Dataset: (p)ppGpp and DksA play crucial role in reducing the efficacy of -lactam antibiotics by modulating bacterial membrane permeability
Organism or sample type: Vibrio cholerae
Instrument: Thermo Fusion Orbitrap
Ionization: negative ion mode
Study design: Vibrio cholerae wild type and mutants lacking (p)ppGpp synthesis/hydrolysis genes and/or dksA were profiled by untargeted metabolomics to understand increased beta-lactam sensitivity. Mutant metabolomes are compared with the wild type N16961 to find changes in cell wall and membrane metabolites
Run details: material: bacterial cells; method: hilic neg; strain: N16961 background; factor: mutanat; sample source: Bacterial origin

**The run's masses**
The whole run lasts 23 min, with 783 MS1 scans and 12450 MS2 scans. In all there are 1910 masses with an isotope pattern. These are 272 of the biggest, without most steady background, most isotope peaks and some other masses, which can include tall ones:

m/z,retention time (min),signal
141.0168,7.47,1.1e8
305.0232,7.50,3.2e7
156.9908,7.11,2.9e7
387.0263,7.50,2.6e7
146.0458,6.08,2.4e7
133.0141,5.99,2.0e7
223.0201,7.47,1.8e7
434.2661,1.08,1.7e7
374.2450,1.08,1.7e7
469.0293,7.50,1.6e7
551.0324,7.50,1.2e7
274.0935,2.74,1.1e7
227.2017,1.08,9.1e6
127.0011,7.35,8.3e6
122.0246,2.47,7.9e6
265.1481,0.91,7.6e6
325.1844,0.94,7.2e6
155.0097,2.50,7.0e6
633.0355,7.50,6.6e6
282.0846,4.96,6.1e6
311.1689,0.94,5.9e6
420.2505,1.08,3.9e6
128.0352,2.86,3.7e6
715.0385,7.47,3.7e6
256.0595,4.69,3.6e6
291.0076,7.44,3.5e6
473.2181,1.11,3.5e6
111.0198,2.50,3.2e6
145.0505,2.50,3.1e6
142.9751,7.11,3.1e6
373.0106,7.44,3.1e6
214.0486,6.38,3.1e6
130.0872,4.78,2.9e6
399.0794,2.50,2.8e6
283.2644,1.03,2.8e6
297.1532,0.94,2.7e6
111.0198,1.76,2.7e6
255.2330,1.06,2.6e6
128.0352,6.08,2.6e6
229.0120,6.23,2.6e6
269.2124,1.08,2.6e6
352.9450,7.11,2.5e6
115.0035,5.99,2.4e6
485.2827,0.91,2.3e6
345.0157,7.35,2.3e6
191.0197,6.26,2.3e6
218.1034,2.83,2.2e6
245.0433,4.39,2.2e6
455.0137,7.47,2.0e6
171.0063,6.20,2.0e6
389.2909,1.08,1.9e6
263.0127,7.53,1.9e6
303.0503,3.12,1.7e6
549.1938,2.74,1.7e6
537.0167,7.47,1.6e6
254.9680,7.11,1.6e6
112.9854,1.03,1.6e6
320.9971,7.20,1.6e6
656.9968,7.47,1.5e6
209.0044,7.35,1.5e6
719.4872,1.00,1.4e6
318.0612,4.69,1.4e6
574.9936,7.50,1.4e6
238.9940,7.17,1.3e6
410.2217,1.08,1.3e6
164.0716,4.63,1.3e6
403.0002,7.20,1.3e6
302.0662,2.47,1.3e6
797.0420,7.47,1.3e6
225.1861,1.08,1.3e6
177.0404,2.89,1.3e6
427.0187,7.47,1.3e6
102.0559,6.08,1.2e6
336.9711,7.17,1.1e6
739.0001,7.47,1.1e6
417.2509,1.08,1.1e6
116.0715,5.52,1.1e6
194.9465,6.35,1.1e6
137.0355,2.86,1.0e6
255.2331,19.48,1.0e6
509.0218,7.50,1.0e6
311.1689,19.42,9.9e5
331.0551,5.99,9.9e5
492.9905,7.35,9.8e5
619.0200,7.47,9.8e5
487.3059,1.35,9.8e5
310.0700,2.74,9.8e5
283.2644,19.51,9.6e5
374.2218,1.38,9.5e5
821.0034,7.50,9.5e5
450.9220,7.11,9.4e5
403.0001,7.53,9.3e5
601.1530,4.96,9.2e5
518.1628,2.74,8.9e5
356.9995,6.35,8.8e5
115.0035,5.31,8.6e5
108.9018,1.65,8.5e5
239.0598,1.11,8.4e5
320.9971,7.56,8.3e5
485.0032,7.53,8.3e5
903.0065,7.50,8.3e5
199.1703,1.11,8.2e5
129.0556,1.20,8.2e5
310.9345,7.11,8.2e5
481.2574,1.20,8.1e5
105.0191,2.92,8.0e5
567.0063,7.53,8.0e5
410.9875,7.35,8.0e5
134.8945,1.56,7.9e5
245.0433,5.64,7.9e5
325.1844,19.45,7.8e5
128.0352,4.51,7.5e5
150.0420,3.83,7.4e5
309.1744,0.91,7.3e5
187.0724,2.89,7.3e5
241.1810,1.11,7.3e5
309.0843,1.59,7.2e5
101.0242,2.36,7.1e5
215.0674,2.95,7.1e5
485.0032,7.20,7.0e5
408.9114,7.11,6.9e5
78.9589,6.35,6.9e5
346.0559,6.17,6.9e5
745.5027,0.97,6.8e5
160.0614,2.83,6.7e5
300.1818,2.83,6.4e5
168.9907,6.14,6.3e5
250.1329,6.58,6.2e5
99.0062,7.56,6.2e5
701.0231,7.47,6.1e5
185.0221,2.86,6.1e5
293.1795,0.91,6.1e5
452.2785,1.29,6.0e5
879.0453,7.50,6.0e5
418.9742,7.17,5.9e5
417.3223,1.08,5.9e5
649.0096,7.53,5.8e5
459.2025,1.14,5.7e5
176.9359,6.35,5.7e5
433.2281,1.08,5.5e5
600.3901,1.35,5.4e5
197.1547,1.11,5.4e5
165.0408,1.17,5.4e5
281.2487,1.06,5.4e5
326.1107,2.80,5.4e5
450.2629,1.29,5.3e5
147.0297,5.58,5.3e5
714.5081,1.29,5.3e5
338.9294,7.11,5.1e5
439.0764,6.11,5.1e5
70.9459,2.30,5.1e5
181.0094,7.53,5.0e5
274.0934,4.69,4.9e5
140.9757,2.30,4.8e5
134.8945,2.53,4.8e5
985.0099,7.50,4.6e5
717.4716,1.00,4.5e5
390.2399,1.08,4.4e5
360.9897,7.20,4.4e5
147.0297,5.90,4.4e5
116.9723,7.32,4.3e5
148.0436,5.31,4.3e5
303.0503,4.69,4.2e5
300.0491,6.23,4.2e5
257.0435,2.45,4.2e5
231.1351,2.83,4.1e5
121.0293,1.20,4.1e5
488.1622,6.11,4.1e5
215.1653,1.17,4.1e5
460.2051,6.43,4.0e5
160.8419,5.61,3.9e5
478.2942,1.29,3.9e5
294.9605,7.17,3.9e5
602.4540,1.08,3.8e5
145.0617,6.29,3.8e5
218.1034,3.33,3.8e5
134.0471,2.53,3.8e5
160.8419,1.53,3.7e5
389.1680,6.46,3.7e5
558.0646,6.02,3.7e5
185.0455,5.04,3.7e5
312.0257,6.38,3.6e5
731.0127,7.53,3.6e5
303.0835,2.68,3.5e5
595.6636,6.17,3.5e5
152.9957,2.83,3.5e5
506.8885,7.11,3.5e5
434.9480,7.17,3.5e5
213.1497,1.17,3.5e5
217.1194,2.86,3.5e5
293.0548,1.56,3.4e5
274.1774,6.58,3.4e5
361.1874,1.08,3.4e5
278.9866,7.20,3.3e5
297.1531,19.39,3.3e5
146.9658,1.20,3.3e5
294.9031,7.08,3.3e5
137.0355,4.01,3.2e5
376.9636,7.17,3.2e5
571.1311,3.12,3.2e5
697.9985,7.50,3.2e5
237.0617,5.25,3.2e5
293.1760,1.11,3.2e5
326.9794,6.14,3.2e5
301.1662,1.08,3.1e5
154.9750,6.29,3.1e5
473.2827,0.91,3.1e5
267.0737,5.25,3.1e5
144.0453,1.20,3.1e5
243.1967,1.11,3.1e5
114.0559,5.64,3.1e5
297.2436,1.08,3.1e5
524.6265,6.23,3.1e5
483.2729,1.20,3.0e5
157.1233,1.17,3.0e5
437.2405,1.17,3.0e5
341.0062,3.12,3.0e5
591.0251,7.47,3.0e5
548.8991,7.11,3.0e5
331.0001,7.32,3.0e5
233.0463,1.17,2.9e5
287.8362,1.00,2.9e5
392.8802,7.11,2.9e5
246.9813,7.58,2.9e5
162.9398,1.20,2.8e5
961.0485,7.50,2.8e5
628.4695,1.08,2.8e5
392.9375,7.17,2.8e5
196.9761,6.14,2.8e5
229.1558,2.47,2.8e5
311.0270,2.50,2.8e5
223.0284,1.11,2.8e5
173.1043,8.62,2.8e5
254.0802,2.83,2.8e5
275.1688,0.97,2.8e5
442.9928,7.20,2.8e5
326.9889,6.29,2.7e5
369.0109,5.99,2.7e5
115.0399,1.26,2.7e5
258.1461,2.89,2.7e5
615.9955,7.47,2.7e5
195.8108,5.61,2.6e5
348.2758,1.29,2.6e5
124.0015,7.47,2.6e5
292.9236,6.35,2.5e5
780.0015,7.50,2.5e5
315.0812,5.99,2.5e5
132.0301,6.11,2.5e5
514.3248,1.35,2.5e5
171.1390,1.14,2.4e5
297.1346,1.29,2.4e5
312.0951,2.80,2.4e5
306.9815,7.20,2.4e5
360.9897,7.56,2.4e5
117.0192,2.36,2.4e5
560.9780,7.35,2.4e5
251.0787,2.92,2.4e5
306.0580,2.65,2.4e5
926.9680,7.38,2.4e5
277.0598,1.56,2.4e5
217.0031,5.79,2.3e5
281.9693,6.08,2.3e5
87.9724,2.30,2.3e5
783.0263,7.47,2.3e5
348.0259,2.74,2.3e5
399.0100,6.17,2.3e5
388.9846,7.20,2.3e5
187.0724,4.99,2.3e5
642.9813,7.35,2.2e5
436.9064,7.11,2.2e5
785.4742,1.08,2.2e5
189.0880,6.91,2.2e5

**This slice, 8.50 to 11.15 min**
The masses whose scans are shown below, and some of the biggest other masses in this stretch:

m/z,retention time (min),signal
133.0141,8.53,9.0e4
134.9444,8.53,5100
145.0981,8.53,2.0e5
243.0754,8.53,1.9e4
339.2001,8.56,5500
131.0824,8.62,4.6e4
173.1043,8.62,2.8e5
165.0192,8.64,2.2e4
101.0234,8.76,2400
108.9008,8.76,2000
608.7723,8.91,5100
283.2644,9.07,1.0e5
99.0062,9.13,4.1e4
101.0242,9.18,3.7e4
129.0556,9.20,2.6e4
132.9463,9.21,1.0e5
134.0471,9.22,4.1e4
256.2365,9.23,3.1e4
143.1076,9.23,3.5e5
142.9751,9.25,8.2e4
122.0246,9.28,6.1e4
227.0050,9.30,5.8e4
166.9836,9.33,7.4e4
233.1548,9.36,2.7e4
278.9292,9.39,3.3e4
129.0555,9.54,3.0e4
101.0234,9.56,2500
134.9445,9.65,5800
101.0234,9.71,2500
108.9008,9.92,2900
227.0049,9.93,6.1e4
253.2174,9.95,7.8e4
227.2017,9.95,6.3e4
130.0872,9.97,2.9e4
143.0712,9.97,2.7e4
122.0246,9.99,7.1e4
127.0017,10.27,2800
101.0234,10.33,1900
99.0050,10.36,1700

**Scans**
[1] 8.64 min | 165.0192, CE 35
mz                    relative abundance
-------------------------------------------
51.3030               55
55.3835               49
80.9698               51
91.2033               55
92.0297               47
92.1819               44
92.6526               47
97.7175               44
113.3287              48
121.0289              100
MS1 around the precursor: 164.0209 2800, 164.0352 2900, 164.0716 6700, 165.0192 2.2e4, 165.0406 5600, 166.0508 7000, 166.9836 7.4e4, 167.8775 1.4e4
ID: C8H5O4-; most likely C8H6O4 as [M-H]-. No structure assigned. Some main peaks are unassigned, so the spectrum may be mixed.

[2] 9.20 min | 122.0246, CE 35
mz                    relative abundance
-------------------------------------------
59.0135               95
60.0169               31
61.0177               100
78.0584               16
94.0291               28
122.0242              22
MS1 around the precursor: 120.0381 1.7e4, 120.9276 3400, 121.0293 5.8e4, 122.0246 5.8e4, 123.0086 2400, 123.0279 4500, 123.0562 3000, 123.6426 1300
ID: C6H4NO2-; most likely C6H5NO2 as [M-H]-. No structure assigned.

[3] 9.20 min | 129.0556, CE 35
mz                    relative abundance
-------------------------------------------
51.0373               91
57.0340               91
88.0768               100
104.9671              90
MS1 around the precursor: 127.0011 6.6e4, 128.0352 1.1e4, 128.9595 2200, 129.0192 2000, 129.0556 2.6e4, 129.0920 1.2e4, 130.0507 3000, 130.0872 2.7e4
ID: Best ion formula, uncertain: C6H9O3-. Some main peaks are unassigned, so the spectrum may be mixed.

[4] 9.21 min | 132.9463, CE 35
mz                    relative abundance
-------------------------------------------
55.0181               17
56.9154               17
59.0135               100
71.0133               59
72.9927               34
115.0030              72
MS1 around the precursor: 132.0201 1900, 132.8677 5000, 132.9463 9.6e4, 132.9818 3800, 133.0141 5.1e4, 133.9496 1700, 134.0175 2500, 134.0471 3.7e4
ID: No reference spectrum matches. Formula: undetermined.

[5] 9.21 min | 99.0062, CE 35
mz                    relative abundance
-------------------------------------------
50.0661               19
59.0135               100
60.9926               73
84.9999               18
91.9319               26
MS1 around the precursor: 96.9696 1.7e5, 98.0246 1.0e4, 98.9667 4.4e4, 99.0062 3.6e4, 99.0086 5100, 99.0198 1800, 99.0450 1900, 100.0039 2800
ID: Probably not a sample metabolite as such: salt cluster ion, C2H4O3Na-. A better scan would help confirm this. The spectrum may be mixed.

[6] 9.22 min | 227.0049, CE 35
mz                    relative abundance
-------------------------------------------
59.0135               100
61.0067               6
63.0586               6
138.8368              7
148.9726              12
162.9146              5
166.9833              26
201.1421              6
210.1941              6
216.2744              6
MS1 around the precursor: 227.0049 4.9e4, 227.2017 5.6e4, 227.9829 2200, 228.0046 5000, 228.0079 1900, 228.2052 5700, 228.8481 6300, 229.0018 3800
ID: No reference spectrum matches. Tentative formulas, best first: C6H11O5S2-, score 0.18. The spectrum may be mixed.

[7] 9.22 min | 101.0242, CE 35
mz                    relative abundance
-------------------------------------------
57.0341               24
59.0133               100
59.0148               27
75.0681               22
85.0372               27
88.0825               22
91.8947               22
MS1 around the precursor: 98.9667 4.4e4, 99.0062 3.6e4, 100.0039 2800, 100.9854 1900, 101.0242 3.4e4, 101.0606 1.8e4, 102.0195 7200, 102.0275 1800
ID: The ion is C4H5O3-. A better scan would help confirm this.
Annotated peaks: m/z 59.0133 C2H3O2- (loss of C2H2O); m/z 57.0341 C3H5O- (loss of CO2)

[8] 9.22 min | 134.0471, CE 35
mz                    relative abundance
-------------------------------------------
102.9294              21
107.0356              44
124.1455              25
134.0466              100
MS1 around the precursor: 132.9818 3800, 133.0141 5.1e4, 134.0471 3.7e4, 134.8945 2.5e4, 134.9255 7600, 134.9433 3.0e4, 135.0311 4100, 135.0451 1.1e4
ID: The ion is C5H4N5-.

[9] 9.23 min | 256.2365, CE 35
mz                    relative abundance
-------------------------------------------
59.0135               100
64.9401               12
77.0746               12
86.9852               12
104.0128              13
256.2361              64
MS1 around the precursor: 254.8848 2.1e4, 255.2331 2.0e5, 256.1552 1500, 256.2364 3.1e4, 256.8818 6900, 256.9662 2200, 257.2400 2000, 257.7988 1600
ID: The ion is C16H31O2-. The selected precursor is its M+1 isotope peak.

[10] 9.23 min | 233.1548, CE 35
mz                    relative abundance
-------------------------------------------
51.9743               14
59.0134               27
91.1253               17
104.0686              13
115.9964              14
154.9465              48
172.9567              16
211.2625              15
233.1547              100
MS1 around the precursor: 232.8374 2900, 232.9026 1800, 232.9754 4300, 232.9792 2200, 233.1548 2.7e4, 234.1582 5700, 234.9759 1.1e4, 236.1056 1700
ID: The ion is C15H21O2-. A better scan would help confirm this. Some main peaks are unassigned, so the spectrum may be mixed.

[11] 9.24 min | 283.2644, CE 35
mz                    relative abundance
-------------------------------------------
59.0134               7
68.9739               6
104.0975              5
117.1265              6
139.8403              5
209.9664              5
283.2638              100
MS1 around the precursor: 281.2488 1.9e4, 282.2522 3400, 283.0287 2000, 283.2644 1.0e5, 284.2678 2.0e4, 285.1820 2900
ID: The ion is C18H35O2-.

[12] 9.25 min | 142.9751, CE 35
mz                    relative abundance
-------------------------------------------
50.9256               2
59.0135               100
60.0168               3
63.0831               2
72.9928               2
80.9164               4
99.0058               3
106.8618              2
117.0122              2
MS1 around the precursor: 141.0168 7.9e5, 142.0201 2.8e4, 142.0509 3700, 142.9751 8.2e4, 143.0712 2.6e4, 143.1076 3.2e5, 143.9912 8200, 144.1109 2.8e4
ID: Best ion formula, uncertain: C2H4ClO5-. This ion alone may not settle the call. The spectrum may be mixed.

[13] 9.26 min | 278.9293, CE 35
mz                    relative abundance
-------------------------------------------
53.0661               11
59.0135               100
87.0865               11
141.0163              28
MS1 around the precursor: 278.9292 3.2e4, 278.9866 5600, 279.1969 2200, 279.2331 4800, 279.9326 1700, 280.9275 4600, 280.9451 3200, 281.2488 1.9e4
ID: Probably not a sample metabolite as such: salt cluster ion, C4H6O8ClNaK-. A better scan would help confirm this.

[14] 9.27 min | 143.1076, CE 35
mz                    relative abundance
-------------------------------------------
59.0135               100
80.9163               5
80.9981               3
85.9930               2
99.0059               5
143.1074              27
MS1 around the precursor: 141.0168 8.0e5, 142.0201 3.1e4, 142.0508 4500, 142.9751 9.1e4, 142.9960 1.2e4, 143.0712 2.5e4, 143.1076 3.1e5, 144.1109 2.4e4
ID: C8H15O2-; most likely C8H16O2 as [M-H]-. No structure assigned.
Annotated peaks: m/z 143.1074 precursor; m/z 59.0135 C2H3O2- (loss of C6H12)
Chance of each structure for C8H16O2 [M-H]-: octanoate, CCCCCCCC(=O)O (33%); Hexyl acetate, CCCCCCOC(C)=O (4%); not listed (63%)

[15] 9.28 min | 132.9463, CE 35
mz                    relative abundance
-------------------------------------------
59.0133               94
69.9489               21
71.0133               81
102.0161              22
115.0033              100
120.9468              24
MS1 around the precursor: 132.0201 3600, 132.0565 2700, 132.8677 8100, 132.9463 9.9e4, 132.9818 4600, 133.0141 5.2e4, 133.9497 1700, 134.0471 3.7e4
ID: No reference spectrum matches. Formula: undetermined.

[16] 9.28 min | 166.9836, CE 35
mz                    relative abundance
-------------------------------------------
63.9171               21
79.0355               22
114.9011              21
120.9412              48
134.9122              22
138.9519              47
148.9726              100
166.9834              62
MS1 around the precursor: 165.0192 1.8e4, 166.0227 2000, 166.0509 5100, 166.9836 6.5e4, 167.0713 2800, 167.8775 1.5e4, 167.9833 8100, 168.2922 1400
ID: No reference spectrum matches. Formula: undetermined. Losses from the precursor: H2O to 148.9726, C2H4 to 138.9519, C2H6O to 120.9412.

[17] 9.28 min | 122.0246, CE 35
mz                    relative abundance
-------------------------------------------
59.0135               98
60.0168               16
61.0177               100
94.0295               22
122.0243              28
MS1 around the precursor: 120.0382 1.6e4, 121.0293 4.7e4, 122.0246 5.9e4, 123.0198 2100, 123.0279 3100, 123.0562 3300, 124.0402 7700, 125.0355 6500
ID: C6H4NO2-; most likely C6H5NO2 as [M-H]-. No structure assigned.

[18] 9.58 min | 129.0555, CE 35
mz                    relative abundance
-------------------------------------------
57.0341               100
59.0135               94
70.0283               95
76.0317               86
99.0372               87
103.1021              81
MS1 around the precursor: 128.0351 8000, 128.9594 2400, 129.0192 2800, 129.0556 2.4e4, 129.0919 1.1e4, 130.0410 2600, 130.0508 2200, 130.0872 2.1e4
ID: The ion is C6H9O3-.
Annotated peaks: m/z 76.0317 C6H4-•; m/z 59.0135 C2H3O2- (loss of C4H6O); m/z 57.0341 C3H5O- (loss of C3H4O2)

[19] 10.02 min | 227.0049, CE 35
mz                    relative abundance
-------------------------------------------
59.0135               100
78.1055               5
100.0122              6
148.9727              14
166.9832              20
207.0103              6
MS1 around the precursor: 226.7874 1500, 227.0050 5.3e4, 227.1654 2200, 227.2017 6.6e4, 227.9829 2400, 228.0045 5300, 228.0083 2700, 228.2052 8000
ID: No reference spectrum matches. Tentative formulas, best first: C6H11O5S2-, score 0.62. The first would be C6H12O5S2 as [M-H]-. Under C6H11O5S2-: fragments: 166.9832 C4H7O3S2-, 148.9727 C4H5O2S2-, 59.0135 C2H3O2-. The spectrum may be mixed.

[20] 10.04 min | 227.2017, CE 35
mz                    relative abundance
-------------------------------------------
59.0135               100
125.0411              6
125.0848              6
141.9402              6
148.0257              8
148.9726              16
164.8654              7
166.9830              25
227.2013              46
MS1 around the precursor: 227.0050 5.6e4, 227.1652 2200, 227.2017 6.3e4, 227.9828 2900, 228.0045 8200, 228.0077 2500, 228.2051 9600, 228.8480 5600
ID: The ion is C14H27O2-. A better scan would help confirm this.
Annotated peaks: m/z 227.2013 precursor; m/z 59.0135 C2H3O2- (loss of C12H24)
Chance of each structure for C14H28O2 [M-H]-: Dodecyl acetate, CCCCCCCCCCCCOC(C)=O (22%); not listed (78%)

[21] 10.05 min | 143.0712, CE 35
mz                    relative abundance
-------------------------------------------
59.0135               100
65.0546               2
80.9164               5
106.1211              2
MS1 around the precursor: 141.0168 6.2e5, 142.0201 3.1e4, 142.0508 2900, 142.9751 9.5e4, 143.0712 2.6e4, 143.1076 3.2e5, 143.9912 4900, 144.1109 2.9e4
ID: C7H11O3-; most likely C7H12O3 as [M-H]-. No structure assigned. The spectrum may be mixed.
Annotated peaks: m/z 59.0135 C2H3O2- (loss of C5H8O)

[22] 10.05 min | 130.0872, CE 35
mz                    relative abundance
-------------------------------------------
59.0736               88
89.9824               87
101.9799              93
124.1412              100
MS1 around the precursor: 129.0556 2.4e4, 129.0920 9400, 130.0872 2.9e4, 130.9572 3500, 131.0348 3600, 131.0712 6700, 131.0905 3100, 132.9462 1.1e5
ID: Best ion formula, uncertain: C6H12NO2-. Some main peaks are unassigned, so the spectrum may be mixed.

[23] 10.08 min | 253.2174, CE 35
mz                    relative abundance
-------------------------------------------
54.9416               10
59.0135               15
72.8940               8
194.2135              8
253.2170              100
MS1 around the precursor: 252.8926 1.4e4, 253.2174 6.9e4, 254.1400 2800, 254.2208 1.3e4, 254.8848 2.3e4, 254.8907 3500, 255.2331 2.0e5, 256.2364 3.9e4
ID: Best ion formula, uncertain: C16H29O2-.

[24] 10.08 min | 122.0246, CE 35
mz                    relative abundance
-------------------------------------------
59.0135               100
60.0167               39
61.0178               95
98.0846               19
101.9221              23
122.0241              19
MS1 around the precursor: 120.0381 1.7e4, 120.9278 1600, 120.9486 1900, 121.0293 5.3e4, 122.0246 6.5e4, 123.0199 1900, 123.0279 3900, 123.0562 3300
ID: Best ion formula, uncertain: C6H4NO2-. A better scan would help confirm this.

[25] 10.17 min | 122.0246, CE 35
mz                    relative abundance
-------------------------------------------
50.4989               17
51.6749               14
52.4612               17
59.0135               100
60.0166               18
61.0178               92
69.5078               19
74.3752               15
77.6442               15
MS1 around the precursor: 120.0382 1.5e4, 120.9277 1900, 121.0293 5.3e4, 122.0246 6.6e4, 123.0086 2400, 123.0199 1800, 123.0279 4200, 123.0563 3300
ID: The ion is C6H4NO2-. A better scan would help confirm this.

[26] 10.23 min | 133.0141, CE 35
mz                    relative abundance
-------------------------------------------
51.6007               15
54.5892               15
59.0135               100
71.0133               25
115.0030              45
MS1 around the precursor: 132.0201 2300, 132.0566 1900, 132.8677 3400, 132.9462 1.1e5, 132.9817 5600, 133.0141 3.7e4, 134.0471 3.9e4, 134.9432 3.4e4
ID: The ion is C4H5O5-. The spectrum may be mixed.
Annotated peaks: m/z 115.0030 C4H3O4- (loss of H2O); m/z 71.0133 C3H3O2- (loss of CH2O3); m/z 59.0135 C2H3O2- (loss of C2H2O3)

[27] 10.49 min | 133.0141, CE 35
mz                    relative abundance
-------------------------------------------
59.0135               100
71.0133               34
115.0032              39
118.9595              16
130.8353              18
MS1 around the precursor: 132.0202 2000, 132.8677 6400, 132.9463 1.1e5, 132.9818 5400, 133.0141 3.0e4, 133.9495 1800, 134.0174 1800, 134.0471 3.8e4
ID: The ion is C4H5O5-.
Annotated peaks: m/z 115.0032 C4H3O4- (loss of H2O); m/z 71.0133 C3H3O2- (loss of CH2O3); m/z 59.0135 C2H3O2- (loss of C2H2O3)

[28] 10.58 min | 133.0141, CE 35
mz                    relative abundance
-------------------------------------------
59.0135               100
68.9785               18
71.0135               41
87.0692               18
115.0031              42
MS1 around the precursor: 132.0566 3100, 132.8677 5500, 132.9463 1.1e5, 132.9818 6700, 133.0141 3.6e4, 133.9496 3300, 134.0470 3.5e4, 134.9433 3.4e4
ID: The ion is C4H5O5-.
Annotated peaks: m/z 115.0031 C4H3O4- (loss of H2O); m/z 71.0135 C3H3O2- (loss of CH2O3); m/z 59.0135 C2H3O2- (loss of C2H2O3)

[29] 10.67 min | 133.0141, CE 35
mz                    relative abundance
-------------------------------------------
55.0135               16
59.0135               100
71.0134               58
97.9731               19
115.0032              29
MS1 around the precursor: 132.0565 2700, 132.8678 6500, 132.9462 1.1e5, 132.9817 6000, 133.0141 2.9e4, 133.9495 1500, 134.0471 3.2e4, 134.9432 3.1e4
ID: The ion is C4H5O5-.
Annotated peaks: m/z 115.0032 C4H3O4- (loss of H2O); m/z 71.0134 C3H3O2- (loss of CH2O3); m/z 59.0135 C2H3O2- (loss of C2H2O3)

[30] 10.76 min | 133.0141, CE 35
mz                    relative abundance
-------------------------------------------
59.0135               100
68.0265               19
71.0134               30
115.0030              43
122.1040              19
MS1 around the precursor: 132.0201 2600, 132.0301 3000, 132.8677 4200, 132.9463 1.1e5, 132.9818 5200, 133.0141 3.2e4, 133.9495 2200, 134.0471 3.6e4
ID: The ion is C4H5O5-.
Annotated peaks: m/z 115.0030 C4H3O4- (loss of H2O); m/z 71.0134 C3H3O2- (loss of CH2O3); m/z 59.0135 C2H3O2- (loss of C2H2O3)

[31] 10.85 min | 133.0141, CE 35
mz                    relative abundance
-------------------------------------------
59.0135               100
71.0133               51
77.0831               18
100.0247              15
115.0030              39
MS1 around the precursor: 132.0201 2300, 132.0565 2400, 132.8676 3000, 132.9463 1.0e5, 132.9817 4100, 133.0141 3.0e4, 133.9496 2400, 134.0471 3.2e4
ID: The ion is C4H5O5-.
Annotated peaks: m/z 115.0030 C4H3O4- (loss of H2O); m/z 71.0133 C3H3O2- (loss of CH2O3); m/z 59.0135 C2H3O2- (loss of C2H2O3)

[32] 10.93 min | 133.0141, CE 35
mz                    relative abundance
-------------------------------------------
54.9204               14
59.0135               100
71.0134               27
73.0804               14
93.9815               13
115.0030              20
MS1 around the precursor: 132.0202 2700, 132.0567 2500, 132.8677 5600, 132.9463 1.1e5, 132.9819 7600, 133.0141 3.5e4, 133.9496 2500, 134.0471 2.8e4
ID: The ion is C4H5O5-.
Annotated peaks: m/z 115.0030 C4H3O4- (loss of H2O); m/z 71.0134 C3H3O2- (loss of CH2O3); m/z 59.0135 C2H3O2- (loss of C2H2O3)

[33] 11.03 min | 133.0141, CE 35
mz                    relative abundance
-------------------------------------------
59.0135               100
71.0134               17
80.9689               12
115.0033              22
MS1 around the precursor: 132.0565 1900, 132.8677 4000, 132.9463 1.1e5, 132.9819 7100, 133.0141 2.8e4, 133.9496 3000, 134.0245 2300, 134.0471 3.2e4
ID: The ion is C4H5O5-.
Annotated peaks: m/z 115.0033 C4H3O4- (loss of H2O); m/z 71.0134 C3H3O2- (loss of CH2O3); m/z 59.0135 C2H3O2- (loss of C2H2O3)

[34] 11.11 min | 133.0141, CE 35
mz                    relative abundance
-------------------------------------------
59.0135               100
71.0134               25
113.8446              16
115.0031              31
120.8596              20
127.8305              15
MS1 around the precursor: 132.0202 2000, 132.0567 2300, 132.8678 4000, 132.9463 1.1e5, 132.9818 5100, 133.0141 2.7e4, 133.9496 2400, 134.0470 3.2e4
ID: The ion is C4H5O5-.
Annotated peaks: m/z 115.0031 C4H3O4- (loss of H2O); m/z 71.0134 C3H3O2- (loss of CH2O3); m/z 59.0135 C2H3O2- (loss of C2H2O3)

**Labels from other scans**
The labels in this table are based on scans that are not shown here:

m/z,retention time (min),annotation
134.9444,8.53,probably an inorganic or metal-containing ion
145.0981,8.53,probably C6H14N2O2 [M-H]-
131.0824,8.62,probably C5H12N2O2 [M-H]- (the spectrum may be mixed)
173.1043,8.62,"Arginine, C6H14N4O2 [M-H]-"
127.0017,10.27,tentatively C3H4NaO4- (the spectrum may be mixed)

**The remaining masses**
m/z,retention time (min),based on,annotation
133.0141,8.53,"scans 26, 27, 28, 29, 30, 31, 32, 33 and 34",C4H5O5- (the spectrum may be mixed)
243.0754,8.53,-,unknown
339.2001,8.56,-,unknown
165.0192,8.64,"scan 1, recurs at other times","probably C8H6O4 [M-H]- (the spectrum may be mixed) (perhaps background, or a peak's tail)"
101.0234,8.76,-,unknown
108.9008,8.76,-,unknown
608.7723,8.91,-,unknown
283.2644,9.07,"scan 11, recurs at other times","probably C18H35O2- (perhaps background, or a peak's tail)"
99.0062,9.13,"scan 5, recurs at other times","probably a salt cluster ion (perhaps background, or a peak's tail)"
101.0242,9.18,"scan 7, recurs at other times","probably C4H5O3- (perhaps background, or a peak's tail)"
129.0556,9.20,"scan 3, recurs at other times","tentatively C6H9O3- (the spectrum may be mixed) (perhaps background, or a peak's tail)"
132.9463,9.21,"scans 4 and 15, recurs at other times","unknown (perhaps background, or a peak's tail)"
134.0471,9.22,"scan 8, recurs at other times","probably C5H4N5- (perhaps background, or a peak's tail)"
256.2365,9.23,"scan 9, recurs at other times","perhaps an isotope peak of C16H31O2- (perhaps background, or a peak's tail)"
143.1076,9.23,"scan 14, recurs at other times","probably C8H16O2 [M-H]- (perhaps background, or a peak's tail)"
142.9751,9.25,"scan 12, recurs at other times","tentatively C2H4ClO5- (the spectrum may be mixed) (perhaps background, or a peak's tail)"
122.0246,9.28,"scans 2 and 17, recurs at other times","probably C6H5NO2 [M-H]- (perhaps background, or a peak's tail)"
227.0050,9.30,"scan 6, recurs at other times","unknown (perhaps background, or a peak's tail)"
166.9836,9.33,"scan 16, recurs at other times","unknown (perhaps background, or a peak's tail)"
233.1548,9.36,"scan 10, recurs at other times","probably C15H21O2- (the spectrum may be mixed) (perhaps background, or a peak's tail)"
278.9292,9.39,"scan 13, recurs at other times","probably a salt cluster ion (perhaps background, or a peak's tail)"
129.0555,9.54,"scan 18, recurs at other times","C6H9O3- (perhaps background, or a peak's tail)"
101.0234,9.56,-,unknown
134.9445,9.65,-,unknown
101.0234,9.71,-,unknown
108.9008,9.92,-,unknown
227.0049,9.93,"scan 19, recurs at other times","unknown (perhaps background, or a peak's tail)"
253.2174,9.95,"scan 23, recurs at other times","tentatively C16H29O2- (perhaps background, or a peak's tail)"
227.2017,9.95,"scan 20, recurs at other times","probably C14H27O2- (perhaps background, or a peak's tail)"
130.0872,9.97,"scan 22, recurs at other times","tentatively C6H12NO2- (the spectrum may be mixed) (perhaps background, or a peak's tail)"
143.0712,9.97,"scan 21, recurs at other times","probably C7H12O3 [M-H]- (the spectrum may be mixed) (perhaps background, or a peak's tail)"
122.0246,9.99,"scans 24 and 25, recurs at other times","tentatively C6H4NO2- (perhaps background, or a peak's tail)"
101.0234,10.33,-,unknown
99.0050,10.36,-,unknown